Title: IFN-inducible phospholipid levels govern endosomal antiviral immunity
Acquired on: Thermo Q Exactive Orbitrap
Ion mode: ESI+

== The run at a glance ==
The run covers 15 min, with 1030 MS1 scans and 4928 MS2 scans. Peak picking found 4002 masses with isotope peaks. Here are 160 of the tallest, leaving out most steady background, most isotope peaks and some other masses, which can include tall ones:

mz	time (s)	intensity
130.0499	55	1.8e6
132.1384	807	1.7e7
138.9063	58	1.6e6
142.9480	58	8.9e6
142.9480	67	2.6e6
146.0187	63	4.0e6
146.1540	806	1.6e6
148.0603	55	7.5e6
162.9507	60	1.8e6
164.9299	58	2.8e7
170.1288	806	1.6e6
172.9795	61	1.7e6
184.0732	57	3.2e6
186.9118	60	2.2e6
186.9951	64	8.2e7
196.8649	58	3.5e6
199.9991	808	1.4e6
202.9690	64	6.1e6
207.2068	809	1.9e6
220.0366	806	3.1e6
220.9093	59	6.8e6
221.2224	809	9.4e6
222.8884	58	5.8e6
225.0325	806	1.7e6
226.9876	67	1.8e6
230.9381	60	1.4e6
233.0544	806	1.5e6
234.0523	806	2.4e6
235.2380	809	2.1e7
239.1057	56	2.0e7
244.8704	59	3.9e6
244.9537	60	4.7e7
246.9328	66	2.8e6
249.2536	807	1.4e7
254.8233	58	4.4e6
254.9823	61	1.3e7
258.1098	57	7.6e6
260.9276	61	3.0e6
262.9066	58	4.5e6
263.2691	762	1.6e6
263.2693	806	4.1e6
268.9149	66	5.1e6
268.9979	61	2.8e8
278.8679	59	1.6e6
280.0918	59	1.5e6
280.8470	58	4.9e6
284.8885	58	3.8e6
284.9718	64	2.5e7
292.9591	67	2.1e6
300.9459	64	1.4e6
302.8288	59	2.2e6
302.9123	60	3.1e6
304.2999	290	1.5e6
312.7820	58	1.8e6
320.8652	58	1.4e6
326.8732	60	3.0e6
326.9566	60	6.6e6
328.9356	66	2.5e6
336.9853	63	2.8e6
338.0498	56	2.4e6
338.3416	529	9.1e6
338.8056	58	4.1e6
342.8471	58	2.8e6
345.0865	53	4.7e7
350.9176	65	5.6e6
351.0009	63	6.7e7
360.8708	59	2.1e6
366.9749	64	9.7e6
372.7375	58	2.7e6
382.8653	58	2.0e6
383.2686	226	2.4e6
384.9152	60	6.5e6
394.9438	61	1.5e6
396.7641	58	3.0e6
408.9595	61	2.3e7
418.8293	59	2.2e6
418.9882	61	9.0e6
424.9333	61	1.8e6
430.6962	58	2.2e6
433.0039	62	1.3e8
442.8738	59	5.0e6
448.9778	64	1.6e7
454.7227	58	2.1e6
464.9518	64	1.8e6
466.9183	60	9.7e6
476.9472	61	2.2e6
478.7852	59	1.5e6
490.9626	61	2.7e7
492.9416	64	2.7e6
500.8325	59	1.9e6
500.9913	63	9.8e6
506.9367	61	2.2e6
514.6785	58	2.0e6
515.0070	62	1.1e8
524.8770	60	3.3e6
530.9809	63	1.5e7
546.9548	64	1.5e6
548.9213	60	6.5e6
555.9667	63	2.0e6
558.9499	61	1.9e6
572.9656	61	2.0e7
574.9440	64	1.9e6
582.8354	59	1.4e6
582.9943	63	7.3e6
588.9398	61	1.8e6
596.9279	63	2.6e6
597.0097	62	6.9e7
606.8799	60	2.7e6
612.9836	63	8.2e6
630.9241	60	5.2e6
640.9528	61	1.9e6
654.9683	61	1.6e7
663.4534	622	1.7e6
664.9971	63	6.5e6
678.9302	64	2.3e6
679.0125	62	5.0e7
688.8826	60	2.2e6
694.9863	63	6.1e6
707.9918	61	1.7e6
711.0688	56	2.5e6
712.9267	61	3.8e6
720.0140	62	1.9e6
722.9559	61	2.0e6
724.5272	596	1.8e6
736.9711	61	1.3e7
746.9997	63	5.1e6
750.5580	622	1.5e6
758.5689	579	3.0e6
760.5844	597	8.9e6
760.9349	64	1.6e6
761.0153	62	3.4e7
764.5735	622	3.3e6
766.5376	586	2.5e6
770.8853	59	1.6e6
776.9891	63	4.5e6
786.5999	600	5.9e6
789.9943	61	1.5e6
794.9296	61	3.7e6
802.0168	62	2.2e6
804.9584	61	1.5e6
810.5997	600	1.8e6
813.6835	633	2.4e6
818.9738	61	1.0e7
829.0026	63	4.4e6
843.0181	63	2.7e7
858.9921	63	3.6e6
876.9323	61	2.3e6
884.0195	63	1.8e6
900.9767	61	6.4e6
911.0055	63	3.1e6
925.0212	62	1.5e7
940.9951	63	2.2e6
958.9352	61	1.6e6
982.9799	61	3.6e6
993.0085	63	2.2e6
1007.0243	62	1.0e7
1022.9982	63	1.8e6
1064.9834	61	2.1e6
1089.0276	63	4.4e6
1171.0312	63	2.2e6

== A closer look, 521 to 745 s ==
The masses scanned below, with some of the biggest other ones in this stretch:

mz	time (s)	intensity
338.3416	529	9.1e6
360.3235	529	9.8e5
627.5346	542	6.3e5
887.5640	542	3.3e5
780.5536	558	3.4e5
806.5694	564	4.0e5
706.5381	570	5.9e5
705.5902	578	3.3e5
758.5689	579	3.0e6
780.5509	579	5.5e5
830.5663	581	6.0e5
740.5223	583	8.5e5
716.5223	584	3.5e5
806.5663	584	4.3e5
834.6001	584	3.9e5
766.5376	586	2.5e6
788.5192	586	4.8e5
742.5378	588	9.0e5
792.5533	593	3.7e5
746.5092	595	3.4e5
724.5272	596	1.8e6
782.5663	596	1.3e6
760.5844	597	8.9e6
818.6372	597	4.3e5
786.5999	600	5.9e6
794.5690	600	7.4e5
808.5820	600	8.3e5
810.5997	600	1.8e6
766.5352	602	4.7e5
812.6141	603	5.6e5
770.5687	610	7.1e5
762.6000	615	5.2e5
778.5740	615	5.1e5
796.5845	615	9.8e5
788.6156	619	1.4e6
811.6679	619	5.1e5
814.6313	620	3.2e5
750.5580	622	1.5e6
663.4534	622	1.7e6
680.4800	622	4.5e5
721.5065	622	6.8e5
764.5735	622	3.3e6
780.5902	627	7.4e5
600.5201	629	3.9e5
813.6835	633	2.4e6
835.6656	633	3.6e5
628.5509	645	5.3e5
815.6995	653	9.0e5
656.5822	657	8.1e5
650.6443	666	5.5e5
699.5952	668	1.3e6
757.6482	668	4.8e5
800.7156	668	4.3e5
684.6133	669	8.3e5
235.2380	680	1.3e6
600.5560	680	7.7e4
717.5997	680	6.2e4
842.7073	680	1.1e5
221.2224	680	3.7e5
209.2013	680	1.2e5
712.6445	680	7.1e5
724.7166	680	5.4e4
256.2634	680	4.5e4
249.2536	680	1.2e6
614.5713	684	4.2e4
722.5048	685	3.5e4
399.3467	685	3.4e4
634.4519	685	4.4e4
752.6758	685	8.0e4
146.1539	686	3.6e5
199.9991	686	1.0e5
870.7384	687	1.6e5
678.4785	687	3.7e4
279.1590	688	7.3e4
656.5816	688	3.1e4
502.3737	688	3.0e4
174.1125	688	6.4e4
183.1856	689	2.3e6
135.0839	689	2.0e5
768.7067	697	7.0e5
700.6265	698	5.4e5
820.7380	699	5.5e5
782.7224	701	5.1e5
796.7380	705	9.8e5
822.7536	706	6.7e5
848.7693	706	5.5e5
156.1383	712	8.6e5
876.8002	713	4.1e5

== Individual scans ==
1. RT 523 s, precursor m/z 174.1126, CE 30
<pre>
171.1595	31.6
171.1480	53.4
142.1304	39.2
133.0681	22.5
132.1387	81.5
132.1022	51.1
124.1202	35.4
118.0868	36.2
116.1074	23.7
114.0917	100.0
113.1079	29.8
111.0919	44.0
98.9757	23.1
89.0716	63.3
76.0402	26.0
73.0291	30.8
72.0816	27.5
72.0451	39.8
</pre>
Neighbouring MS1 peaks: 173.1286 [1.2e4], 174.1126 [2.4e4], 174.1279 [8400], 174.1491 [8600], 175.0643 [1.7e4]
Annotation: Precursor loses C2H2O to 132.1022, C2H4O2 to 114.0917. Likely formula C8H15NO3 ([M+H]+, ion C8H16NO3+).

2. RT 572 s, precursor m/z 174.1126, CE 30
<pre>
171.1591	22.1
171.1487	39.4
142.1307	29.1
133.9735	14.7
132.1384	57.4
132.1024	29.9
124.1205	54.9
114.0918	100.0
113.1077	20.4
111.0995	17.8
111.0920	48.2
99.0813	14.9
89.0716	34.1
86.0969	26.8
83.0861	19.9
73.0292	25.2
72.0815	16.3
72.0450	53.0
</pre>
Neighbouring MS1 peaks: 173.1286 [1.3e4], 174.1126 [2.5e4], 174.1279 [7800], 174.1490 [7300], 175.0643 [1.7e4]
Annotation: Precursor loses C2H2O to 132.1024, C2H4O2 to 114.0918, C2H5NO2 to 99.0813. Likely formula C8H15NO3 ([M+H]+, ion C8H16NO3+). Some main peaks are unassigned, so the spectrum may be mixed.

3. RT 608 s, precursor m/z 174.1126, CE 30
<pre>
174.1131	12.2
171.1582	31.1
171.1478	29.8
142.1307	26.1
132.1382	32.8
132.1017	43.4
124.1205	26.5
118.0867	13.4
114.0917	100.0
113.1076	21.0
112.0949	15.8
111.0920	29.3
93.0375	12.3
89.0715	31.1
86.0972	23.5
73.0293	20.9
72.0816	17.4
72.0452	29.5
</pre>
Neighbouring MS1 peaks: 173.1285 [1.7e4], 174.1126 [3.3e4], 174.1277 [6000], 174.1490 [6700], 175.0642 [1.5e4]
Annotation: Precursor loses C2H2O to 132.1017, C2H4O2 to 114.0917. Fragment formulas: 132.1017 C6H14NO2+, 114.0917 C6H12NO+. Likely formula C8H15NO3 ([M+H]+, ion C8H16NO3+).

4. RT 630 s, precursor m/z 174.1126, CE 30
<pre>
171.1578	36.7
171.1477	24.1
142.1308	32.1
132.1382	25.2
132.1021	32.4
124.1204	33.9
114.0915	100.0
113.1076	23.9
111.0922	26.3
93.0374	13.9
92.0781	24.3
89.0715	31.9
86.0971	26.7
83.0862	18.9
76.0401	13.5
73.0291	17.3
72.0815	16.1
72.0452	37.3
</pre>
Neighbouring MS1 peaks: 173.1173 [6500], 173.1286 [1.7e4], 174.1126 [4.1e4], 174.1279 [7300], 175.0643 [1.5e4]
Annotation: Precursor loses C2H2O to 132.1021, C2H4O2 to 114.0915. Fragments: 114.0915 C6H12NO+, 72.0452 C3H6NO+. Likely formula C8H15NO3 ([M+H]+, ion C8H16NO3+). Estimated probability 0.79.

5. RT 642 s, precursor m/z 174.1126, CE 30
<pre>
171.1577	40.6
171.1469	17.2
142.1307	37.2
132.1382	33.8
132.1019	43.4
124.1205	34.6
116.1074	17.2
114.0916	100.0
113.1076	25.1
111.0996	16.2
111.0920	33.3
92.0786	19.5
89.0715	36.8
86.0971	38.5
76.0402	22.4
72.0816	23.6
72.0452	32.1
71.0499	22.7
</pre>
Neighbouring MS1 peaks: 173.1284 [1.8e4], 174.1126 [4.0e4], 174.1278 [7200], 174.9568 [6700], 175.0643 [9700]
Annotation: Precursor loses C2H2O to 132.1019, C2H4O2 to 114.0916. Peaks explained: 132.1019 C6H14NO2+, 114.0916 C6H12NO+, 86.0971 C5H12N+, 72.0816 C4H10N+, 72.0452 C3H6NO+, 71.0499 C4H7O+. Likely formula C8H15NO3 ([M+H]+, ion C8H16NO3+). Estimated probability 0.79.

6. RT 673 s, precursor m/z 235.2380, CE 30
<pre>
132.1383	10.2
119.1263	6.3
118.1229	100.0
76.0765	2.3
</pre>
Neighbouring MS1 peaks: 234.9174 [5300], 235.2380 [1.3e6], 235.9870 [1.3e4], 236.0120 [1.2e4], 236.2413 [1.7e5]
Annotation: Tentative composition C12H31N2O2+. The call may need more than this one scan. Estimated probability 0.67.

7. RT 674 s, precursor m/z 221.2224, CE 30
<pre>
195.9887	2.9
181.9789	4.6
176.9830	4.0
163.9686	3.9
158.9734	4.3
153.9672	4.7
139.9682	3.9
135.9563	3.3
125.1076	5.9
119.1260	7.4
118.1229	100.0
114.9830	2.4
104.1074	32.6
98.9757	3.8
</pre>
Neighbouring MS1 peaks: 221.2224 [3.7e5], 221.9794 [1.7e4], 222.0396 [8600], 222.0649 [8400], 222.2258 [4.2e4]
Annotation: Small ions: 118.1229 C6H16NO+, 104.1074 C5H14NO+. Formula: undetermined. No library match.

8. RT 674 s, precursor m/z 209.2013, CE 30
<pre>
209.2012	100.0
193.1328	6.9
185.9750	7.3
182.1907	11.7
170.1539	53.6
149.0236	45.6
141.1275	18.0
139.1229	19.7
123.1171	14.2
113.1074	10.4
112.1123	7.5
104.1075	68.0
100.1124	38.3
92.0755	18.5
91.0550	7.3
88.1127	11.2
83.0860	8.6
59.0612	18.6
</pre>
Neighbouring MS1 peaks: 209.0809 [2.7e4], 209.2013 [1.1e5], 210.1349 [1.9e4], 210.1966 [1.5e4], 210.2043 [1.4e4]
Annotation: Precursor loses HCN to 182.1907. Tentative composition C13H25N2+. The call may need more than this one scan.

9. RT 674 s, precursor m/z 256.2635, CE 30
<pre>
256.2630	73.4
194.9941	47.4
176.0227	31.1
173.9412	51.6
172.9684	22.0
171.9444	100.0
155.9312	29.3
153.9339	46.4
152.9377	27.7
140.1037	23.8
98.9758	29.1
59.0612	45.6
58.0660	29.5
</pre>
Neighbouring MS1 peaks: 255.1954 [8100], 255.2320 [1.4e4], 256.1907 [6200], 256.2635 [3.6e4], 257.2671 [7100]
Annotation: Small ions: 58.0660 C3H8N+. Formula: undetermined. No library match.

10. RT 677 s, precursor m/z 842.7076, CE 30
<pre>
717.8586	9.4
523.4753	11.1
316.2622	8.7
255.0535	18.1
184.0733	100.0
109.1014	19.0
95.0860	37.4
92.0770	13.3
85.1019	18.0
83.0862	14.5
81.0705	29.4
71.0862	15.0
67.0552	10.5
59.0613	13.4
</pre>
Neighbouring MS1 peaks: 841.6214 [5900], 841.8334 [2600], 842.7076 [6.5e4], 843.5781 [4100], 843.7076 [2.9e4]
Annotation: Small ions: 109.1014 C8H13+, 95.0860 C7H11+, 85.1019 C6H13+, 81.0705 C6H9+, 71.0862 C5H11+. Formula: undetermined. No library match.

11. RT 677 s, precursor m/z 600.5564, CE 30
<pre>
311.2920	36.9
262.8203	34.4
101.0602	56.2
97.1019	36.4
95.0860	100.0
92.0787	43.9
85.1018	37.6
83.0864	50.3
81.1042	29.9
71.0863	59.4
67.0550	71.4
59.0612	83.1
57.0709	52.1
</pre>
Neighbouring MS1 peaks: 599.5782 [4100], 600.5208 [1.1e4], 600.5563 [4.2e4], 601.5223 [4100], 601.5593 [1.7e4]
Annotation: Assigned ions: 95.0860 C7H11+, 71.0863 C5H11+, 67.0550 C5H7+. Tentative composition C36H74NO5+.

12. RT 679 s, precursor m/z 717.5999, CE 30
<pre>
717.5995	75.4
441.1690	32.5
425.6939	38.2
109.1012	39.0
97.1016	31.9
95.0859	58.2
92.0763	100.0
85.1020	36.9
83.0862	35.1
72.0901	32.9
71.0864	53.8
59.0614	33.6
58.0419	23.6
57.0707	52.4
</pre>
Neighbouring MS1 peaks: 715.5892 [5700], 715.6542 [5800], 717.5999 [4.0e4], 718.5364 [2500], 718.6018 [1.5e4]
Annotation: Ion formula C43H82NaO6+; adduct and structure open. This ion alone may not settle the call. Estimated probability 0.97.

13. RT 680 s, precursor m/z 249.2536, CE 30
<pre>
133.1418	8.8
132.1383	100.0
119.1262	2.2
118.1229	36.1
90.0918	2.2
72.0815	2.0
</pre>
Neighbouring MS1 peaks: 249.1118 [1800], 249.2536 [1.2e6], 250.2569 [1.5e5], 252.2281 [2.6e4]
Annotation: Small ions: 132.1383 C7H18NO+, 118.1229 C6H16NO+. Formula: undetermined. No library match.

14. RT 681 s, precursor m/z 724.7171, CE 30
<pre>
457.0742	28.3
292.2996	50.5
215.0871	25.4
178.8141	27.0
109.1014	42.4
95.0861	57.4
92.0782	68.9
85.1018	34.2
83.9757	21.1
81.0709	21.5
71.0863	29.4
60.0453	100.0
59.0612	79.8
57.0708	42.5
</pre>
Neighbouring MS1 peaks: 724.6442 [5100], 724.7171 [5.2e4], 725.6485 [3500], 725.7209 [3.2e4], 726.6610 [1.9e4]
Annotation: Tentative composition C46H94NO4+. This scan alone may not settle the call. Estimated probability 0.79.

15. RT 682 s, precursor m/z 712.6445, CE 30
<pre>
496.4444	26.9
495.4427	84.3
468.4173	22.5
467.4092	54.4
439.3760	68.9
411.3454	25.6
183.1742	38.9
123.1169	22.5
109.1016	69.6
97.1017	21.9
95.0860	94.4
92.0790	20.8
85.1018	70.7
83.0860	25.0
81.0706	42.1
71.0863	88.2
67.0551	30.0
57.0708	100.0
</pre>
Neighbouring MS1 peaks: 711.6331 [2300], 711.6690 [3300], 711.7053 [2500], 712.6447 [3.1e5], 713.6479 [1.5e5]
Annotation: Fragments: 495.4427 C31H59O4+, 95.0860 C7H11+, 71.0863 C5H11+, 57.0708 C4H9+. Level 3: TG 40:0 | C43H82O6 | [M+NH4]+.

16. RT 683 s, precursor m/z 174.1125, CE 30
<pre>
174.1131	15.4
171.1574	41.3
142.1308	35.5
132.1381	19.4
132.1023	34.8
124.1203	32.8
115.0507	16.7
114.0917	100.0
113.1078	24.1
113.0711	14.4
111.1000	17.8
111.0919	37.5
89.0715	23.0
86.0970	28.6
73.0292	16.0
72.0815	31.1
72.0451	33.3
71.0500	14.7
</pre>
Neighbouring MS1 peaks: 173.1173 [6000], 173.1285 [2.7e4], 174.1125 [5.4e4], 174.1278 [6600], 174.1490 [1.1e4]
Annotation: Precursor loses C2H2O to 132.1023, C2H4O2 to 114.0917. Fragment formulas: 132.1023 C6H14NO2+, 114.0917 C6H12NO+, 72.0451 C3H6NO+. Likely formula C8H15NO3 ([M+H]+, ion C8H16NO3+). Estimated probability 0.79.

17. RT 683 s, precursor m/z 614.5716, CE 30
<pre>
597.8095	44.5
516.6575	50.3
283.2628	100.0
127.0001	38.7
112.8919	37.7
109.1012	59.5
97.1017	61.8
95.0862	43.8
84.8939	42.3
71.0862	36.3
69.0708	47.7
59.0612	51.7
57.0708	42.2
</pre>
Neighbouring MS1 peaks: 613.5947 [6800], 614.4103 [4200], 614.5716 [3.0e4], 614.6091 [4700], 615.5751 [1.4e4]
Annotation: Tentative composition C37H76NO5+. This scan alone may not settle the call.

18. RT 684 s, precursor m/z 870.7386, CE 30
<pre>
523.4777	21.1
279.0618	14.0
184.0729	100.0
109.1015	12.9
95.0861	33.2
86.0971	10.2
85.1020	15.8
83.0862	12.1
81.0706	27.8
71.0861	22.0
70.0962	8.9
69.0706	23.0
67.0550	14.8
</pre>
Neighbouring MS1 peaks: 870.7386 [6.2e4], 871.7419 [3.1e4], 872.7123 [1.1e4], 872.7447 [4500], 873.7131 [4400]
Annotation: Small ions: 95.0861 C7H11+, 85.1020 C6H13+, 81.0706 C6H9+, 71.0861 C5H11+, 69.0706 C5H9+. Formula: undetermined. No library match.

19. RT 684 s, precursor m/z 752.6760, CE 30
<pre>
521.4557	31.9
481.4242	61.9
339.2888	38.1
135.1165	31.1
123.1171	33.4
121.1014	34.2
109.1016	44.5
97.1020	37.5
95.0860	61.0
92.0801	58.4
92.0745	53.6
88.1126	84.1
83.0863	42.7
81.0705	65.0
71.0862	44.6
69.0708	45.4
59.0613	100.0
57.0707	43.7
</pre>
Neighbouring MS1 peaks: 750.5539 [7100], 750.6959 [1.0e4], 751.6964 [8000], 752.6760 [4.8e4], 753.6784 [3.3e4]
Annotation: Ion formula C46H90NO6+; adduct and structure open. Estimated probability 0.95.

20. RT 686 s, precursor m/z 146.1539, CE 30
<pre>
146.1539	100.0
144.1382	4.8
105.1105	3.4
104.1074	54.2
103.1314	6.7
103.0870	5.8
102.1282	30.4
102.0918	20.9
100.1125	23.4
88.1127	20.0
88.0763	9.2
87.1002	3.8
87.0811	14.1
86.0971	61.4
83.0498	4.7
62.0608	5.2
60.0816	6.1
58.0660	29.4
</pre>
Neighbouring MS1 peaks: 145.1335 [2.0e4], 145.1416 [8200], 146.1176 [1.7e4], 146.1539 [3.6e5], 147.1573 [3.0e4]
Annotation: Assigned ions: 104.1074 C5H14NO+, 102.1282 C6H16N+, 102.0918 C5H12NO+, 100.1125 C6H14N+, 86.0971 C5H12N+, 58.0660 C3H8N+. Ion formula C8H20NO+; adduct and structure open. Estimated probability 0.93.

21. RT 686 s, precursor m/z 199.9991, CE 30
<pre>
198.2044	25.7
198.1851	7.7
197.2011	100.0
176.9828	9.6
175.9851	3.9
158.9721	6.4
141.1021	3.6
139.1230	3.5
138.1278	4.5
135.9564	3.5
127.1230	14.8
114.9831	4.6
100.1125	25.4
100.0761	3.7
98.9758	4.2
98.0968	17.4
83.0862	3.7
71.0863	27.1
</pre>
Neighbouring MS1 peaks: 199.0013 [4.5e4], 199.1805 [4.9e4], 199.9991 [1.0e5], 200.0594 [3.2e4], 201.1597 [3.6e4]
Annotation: Formula: undetermined. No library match. The spectrum may be mixed.

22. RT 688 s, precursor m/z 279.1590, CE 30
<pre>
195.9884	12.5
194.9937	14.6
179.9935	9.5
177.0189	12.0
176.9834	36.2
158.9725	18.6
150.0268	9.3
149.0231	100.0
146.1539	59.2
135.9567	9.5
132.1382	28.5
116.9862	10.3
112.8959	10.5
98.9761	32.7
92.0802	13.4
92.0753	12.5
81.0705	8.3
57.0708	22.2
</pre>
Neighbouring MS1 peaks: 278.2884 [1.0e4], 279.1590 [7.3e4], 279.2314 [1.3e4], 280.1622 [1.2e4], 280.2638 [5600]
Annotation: Assigned ions: 149.0231 C8H5O3+, 81.0705 C6H9+, 57.0708 C4H9+. [M+H]+ of C16H22O4; a weak lead is Dibutyl phthalate, CCCCOC(=O)c1ccccc1C(=O)OCCCC or something close to it. Some main peaks are unassigned, so the spectrum may be mixed.

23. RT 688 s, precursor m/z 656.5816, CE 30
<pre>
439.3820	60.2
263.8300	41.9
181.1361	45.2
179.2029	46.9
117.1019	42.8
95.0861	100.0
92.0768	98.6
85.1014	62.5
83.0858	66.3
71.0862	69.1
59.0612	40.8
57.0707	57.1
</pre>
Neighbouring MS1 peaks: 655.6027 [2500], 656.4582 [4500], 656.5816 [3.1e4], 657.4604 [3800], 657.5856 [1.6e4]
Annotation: triacylglycerol; TG 36:0; C39H74O6; [M+NH4]+.

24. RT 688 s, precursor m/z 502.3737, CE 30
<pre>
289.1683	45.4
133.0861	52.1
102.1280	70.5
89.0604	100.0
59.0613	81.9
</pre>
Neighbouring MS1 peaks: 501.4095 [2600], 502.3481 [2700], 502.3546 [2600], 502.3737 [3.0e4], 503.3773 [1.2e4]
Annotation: Tentative composition C27H52NO7+. Estimated probability 0.88.

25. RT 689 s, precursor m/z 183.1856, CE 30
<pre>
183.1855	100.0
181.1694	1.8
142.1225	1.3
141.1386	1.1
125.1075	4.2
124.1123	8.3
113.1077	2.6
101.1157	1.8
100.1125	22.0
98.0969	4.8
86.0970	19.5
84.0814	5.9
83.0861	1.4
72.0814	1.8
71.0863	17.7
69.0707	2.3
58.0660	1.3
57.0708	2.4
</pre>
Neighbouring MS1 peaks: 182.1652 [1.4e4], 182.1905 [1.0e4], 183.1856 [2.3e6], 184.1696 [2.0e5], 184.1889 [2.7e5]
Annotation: Peaks explained: 124.1123 C8H14N+, 100.1125 C6H14N+, 98.0969 C6H12N+, 86.0970 C5H12N+, 84.0814 C5H10N+, 71.0863 C5H11+. Ion formula C11H23N2+; adduct and structure open. Estimated probability 0.99.

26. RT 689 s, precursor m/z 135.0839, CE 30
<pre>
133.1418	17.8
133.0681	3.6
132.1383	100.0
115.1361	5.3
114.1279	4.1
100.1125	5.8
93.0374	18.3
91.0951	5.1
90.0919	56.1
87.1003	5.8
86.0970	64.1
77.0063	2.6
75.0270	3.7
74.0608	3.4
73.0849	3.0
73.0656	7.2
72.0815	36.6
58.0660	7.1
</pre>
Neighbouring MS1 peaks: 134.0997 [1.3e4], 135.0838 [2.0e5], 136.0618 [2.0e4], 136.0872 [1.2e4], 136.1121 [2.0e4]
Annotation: Precursor loses C3H6 to 93.0374. Small ions: 73.0656 C4H9O+, 72.0815 C4H10N+, 58.0660 C3H8N+. Formula: undetermined. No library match.

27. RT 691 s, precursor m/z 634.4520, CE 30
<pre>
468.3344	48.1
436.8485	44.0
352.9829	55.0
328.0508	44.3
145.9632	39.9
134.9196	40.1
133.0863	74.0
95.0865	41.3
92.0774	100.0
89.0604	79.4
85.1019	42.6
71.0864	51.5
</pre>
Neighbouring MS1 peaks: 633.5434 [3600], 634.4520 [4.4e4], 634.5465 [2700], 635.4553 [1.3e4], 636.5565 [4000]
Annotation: Fragments: 133.0863 C6H13O3+, 89.0604 C4H9O2+, 85.1019 C6H13+, 71.0864 C5H11+. Ion formula C33H64NO10+; adduct and structure open.

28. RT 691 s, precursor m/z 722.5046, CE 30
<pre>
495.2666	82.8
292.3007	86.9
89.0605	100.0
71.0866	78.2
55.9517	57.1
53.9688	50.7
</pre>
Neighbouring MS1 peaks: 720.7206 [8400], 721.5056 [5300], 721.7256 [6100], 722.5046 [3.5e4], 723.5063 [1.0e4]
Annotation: Peaks explained: 292.3007 C20H38N+, 89.0605 C4H9O2+, 71.0866 C5H11+. Tentative composition C37H72NO12+. Estimated probability 0.57.

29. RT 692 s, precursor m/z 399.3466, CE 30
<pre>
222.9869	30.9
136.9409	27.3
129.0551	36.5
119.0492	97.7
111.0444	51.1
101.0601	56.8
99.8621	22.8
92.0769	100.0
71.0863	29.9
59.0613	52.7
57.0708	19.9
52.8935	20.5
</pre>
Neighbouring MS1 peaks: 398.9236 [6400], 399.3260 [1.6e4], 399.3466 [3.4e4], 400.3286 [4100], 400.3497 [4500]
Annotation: Peaks explained: 119.0492 C8H7O+, 111.0444 C6H7O2+, 101.0601 C5H9O2+. Likely formula C24H46O4 ([M+H]+, ion C24H47O4+). Estimated probability 0.97.

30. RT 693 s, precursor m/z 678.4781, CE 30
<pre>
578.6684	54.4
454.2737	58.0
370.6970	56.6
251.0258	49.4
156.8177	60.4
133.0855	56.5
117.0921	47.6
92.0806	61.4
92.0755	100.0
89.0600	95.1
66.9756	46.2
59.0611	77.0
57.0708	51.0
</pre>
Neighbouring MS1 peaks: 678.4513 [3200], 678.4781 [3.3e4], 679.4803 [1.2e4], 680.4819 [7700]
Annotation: Tentative composition C35H68NO11+. The call may need more than this one scan. Some main peaks are unassigned, so the spectrum may be mixed.

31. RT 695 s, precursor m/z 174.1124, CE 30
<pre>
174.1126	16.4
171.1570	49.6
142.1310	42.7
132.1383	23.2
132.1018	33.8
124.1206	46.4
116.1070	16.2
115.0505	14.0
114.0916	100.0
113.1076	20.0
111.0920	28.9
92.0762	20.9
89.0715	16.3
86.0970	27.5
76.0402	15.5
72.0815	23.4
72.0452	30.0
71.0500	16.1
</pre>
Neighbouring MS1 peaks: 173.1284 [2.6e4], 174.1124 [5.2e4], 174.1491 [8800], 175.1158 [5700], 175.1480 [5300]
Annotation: Precursor loses C2H2O to 132.1018, C2H4O2 to 114.0916. Fragment formulas: 132.1018 C6H14NO2+, 116.1070 C6H14NO+, 114.0916 C6H12NO+, 86.0970 C5H12N+, 72.0815 C4H10N+, 72.0452 C3H6NO+. Likely formula C8H15NO3 ([M+H]+, ion C8H16NO3+). Estimated probability 0.79.

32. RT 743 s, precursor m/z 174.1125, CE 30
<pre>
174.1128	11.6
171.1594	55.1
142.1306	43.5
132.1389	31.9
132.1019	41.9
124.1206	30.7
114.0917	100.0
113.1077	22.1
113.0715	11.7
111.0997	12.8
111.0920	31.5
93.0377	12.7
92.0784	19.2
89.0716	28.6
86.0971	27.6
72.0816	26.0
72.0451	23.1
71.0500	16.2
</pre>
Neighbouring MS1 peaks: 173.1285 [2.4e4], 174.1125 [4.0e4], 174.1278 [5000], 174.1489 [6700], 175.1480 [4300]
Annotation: Precursor loses C2H2O to 132.1019, C2H4O2 to 114.0917. Fragments: 132.1019 C6H14NO2+, 114.0917 C6H12NO+. Likely formula C8H15NO3 ([M+H]+, ion C8H16NO3+). Some main peaks are unassigned, so the spectrum may be mixed.

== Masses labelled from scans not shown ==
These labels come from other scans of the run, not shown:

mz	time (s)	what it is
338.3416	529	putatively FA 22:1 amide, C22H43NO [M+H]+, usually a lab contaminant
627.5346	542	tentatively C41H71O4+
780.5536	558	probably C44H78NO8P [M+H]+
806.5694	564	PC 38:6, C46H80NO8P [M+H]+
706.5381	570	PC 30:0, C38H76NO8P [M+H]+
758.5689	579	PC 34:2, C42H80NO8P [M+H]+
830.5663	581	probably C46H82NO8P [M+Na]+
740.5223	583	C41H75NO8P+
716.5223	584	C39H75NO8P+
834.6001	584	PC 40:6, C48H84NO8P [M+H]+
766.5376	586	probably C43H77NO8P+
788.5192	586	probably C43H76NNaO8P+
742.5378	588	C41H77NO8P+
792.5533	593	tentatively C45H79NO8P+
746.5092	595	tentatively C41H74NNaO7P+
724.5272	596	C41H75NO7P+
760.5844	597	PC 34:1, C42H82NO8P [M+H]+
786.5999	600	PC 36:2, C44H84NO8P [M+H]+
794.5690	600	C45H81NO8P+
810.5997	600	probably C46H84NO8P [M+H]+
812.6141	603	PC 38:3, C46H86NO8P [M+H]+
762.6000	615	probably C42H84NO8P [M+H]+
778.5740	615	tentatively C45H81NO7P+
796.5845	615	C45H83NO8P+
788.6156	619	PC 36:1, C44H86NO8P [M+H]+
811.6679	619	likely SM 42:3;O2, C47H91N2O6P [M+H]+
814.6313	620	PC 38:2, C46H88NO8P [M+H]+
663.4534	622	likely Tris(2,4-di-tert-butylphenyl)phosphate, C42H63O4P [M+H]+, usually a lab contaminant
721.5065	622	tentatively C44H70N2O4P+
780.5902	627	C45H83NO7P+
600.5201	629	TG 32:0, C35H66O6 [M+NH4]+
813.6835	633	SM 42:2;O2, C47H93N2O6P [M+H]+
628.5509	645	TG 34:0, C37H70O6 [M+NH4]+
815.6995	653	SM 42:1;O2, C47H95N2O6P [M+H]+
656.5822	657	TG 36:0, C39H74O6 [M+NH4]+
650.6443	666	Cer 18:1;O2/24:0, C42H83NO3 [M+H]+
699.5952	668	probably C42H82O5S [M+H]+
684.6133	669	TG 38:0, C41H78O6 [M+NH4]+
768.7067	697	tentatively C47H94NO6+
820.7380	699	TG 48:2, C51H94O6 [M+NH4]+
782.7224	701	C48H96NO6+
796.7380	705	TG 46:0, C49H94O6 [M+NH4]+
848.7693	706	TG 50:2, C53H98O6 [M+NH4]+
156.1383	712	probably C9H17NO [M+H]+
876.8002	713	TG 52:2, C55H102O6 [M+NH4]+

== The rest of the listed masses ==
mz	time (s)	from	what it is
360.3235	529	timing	probably [M+Na]+ of the molecule that gives 338.3416 (putatively FA 22:1 amide), usually a lab contaminant
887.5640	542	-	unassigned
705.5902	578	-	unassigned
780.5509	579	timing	probably [M+Na]+ of the molecule that gives 758.5689 (PC 34:2)
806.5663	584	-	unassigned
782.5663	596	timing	probably [M+Na]+ of the molecule that gives 760.5844 (PC 34:1)
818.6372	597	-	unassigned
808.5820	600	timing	probably [M+Na]+ of the molecule that gives 786.5999 (PC 36:2)
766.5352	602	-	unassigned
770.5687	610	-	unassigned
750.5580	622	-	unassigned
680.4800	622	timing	probably [M+NH4]+ of the molecule that gives 663.4534 (likely Tris(2,4-di-tert-butylphenyl)phosphate), usually a lab contaminant
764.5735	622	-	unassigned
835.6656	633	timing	probably [M+Na]+ of the molecule that gives 813.6835 (SM 42:2;O2)
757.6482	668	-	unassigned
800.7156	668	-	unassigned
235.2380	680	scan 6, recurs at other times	tentatively C12H31N2O2+ (perhaps background, or a peak's tail)
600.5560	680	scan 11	tentatively C36H74NO5+
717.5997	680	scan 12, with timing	probably [M+Na]+ of the molecule that gives 712.6445 (TG 40:0)
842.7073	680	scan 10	unassigned
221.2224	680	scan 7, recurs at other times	unassigned (perhaps background, or a peak's tail)
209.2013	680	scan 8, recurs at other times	tentatively C13H25N2+ (perhaps background, or a peak's tail)
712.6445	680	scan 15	TG 40:0, C43H82O6 [M+NH4]+
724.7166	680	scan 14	tentatively C46H94NO4+
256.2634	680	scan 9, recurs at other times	unassigned (perhaps background, or a peak's tail)
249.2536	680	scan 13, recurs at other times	unassigned (perhaps background, or a peak's tail)
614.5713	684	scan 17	tentatively C37H76NO5+
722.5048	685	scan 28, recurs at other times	tentatively C37H72NO12+ (perhaps background, or a peak's tail)
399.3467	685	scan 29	probably C24H46O4 [M+H]+
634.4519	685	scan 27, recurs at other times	probably C33H64NO10+ (perhaps background, or a peak's tail)
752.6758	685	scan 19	C46H90NO6+
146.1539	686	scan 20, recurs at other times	C8H20NO+ (perhaps background, or a peak's tail)
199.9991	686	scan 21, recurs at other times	unassigned (perhaps background, or a peak's tail)
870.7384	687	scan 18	unassigned
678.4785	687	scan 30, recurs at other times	tentatively C35H68NO11+ (the spectrum may be mixed) (perhaps background, or a peak's tail)
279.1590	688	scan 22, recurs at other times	tentatively Dibutyl phthalate or an isomer, C16H22O4 [M+H]+ (the spectrum may be mixed), usually a lab contaminant (perhaps background, or a peak's tail)
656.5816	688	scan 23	TG 36:0, C39H74O6 [M+NH4]+
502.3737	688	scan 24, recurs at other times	tentatively C27H52NO7+ (perhaps background, or a peak's tail)
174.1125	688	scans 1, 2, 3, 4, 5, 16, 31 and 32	probably C8H15NO3 [M+H]+
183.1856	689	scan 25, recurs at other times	C11H23N2+ (perhaps background, or a peak's tail)
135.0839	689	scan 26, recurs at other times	unassigned (perhaps background, or a peak's tail)
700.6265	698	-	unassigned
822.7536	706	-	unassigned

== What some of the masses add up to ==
- At 529 s, 2 masses probably come from one molecule, putatively FA 22:1 amide (C22H43NO), usually a lab contaminant: 338.3416 [M+H]+ and 360.3235 [M+Na]+.
- At 579 s, 2 masses probably come from one molecule, PC 34:2 (C42H80NO8P): 758.5689 [M+H]+ and 780.5509 [M+Na]+.
- At 597 s, 2 masses probably come from one molecule, PC 34:1 (C42H82NO8P): 760.5844 [M+H]+ and 782.5663 [M+Na]+.
- At 600 s, 2 masses probably come from one molecule, PC 36:2 (C44H84NO8P): 786.5999 [M+H]+ and 808.5820 [M+Na]+.
- At 622 s, 2 masses probably come from one molecule, likely Tris(2,4-di-tert-butylphenyl)phosphate (C42H63O4P), usually a lab contaminant: 663.4534 [M+H]+ and 680.4800 [M+NH4]+.
- At 633 s, 2 masses probably come from one molecule, SM 42:2;O2 (C47H93N2O6P): 813.6835 [M+H]+ and 835.6656 [M+Na]+.
- At 680 s, 2 masses probably come from one molecule, TG 40:0 (C43H82O6): 712.6445 [M+NH4]+ and 717.5997 [M+Na]+.